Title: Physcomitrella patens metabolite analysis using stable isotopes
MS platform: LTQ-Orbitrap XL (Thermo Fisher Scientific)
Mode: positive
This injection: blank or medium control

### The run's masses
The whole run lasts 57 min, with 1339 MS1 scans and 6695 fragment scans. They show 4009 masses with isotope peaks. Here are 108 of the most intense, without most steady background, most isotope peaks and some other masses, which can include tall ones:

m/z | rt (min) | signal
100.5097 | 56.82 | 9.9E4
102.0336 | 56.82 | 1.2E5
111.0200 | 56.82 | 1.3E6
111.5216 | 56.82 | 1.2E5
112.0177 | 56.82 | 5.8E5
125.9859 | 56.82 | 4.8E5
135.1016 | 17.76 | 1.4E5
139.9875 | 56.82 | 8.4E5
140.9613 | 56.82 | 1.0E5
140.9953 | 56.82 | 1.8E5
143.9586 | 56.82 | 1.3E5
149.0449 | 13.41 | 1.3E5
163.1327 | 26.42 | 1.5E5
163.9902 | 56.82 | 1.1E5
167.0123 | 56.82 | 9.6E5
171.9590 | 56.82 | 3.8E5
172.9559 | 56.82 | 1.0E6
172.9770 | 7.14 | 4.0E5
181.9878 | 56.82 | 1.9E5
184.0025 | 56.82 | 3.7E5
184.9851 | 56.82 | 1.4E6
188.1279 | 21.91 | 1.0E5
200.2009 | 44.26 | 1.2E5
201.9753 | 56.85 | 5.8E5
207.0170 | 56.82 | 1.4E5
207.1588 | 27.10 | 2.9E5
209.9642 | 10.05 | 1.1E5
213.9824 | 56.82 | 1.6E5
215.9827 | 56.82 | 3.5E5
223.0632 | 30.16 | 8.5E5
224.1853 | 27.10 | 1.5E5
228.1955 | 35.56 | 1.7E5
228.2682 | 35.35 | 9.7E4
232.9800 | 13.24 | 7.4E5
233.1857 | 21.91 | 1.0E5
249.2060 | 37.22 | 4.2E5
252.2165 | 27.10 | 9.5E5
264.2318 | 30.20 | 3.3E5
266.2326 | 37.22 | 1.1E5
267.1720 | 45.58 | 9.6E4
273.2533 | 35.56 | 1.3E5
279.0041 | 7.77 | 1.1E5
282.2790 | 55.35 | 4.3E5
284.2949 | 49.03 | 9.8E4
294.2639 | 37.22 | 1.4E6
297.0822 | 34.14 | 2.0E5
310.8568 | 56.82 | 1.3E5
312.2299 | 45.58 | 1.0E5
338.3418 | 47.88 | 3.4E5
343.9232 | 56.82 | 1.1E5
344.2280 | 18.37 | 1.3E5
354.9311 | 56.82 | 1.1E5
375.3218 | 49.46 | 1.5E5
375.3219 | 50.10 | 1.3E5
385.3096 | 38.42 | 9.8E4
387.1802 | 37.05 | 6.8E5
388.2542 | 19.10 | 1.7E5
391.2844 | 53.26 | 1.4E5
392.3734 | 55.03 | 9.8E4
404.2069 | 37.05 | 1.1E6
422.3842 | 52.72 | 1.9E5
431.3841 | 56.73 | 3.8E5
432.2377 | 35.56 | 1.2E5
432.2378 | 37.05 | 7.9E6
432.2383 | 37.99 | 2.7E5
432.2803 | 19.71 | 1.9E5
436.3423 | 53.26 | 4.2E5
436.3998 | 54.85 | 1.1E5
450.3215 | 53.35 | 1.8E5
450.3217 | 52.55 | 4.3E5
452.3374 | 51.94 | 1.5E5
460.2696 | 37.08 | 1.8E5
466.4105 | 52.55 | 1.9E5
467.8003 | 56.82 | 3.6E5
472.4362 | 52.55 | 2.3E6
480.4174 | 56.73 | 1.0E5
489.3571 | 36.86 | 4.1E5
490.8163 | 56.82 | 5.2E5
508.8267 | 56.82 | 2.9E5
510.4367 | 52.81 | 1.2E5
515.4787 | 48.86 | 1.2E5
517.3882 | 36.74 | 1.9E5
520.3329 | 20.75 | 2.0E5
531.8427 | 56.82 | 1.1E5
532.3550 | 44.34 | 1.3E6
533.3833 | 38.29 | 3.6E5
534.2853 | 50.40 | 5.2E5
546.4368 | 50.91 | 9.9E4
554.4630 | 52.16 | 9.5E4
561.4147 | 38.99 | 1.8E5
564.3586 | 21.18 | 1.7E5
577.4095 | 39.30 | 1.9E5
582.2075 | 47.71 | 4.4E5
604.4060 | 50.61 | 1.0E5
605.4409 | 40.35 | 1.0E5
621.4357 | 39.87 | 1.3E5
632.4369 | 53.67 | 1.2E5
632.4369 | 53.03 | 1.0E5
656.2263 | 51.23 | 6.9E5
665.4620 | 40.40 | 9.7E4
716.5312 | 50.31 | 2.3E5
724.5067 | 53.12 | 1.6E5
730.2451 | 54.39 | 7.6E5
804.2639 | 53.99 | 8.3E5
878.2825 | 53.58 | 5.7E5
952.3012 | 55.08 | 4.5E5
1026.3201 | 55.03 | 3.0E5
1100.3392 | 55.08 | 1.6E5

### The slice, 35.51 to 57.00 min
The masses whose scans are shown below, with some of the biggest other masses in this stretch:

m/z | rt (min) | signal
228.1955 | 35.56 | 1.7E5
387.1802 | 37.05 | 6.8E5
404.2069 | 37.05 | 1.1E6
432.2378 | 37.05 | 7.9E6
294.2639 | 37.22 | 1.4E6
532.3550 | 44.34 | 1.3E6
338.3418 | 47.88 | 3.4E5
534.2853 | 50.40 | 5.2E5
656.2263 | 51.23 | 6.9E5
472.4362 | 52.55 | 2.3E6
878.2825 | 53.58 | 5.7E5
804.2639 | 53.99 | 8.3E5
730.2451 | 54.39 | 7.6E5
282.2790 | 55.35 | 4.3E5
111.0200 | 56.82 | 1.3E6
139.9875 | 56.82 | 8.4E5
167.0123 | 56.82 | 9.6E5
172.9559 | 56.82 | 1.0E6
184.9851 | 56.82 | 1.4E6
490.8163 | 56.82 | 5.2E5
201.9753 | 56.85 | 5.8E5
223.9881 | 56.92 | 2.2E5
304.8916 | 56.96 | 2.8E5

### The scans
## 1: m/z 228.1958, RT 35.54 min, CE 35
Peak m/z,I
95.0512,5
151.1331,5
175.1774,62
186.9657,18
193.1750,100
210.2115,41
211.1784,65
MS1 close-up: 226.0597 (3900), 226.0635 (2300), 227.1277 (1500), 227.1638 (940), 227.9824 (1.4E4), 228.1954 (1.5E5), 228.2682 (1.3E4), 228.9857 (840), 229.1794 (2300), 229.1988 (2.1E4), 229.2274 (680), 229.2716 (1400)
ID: Tentative composition C13H26NO2+. This scan alone may not settle the call. Some main peaks are unassigned, so the spectrum may be mixed.

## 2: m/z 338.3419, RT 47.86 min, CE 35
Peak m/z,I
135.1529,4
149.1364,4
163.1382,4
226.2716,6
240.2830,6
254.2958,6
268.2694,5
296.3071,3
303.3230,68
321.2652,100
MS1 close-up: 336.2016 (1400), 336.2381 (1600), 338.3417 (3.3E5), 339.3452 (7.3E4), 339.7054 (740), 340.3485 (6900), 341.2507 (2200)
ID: Tentative composition C22H44NO+. This scan alone may not settle the call. Some main peaks are unassigned, so the spectrum may be mixed.

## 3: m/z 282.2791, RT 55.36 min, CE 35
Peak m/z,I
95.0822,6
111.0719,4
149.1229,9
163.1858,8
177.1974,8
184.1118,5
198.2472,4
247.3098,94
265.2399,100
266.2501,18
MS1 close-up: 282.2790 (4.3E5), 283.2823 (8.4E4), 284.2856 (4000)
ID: Tentative composition C18H36NO+. This scan alone may not settle the call.

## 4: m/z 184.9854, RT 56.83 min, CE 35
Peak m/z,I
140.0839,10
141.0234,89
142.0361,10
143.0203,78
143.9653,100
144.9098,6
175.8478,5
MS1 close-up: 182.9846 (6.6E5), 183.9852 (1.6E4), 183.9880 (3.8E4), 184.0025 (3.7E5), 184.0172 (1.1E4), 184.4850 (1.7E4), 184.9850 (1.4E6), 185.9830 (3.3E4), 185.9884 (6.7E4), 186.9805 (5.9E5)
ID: Reads as inorganic or metal-containing ion. This scan alone may not settle the call.

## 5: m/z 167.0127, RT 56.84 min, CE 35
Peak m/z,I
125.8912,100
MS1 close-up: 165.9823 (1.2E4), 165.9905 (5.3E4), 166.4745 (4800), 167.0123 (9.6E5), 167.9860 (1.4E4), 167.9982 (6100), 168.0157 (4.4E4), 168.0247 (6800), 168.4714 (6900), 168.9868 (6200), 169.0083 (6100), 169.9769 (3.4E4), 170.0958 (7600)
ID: Reads as inorganic or metal-containing ion.

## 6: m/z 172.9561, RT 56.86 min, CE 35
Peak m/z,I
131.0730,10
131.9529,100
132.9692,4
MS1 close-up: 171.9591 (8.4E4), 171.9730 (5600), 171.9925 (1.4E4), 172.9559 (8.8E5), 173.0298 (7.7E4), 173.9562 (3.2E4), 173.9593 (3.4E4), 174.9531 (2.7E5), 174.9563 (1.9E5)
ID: Reads as inorganic or metal-containing ion.

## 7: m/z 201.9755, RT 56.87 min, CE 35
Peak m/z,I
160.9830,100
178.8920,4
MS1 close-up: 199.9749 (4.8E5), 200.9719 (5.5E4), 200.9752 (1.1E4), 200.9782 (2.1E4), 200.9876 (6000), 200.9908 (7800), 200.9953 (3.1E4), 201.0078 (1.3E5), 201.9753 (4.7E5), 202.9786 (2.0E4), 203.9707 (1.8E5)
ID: Reads as inorganic or metal-containing ion.

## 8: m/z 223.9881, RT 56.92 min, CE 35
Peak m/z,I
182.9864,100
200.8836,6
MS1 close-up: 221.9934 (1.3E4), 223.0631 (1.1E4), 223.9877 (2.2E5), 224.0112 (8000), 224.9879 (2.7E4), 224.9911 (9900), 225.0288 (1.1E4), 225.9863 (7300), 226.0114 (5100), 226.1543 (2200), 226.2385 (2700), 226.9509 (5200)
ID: Reads as inorganic or metal-containing ion.

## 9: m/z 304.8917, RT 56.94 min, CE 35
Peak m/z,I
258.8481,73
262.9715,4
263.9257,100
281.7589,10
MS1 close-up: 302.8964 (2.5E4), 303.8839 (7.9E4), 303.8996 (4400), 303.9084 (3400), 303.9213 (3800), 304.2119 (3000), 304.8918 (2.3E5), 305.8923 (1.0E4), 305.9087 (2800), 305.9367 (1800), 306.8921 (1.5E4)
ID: Reads as inorganic or metal-containing ion.

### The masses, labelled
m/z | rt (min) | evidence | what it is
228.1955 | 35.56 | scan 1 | tentatively C13H26NO2+ (the spectrum may be mixed)
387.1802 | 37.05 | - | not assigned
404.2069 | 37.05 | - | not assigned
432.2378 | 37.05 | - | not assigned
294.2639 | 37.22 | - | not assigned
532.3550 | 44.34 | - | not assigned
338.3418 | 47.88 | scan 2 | tentatively C22H44NO+ (the spectrum may be mixed)
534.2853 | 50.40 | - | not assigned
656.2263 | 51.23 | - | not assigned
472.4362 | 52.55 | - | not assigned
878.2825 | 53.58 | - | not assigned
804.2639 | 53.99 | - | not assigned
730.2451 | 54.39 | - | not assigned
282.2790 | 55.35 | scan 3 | tentatively C18H36NO+
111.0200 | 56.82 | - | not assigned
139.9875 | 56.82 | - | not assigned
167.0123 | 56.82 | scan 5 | probably an inorganic or metal-containing ion
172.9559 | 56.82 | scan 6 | probably an inorganic or metal-containing ion
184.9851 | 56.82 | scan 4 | probably an inorganic or metal-containing ion
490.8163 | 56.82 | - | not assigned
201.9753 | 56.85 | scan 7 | probably an inorganic or metal-containing ion
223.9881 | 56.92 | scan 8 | probably an inorganic or metal-containing ion
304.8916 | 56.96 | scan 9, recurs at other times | probably an inorganic or metal-containing ion (perhaps background, or a peak's tail)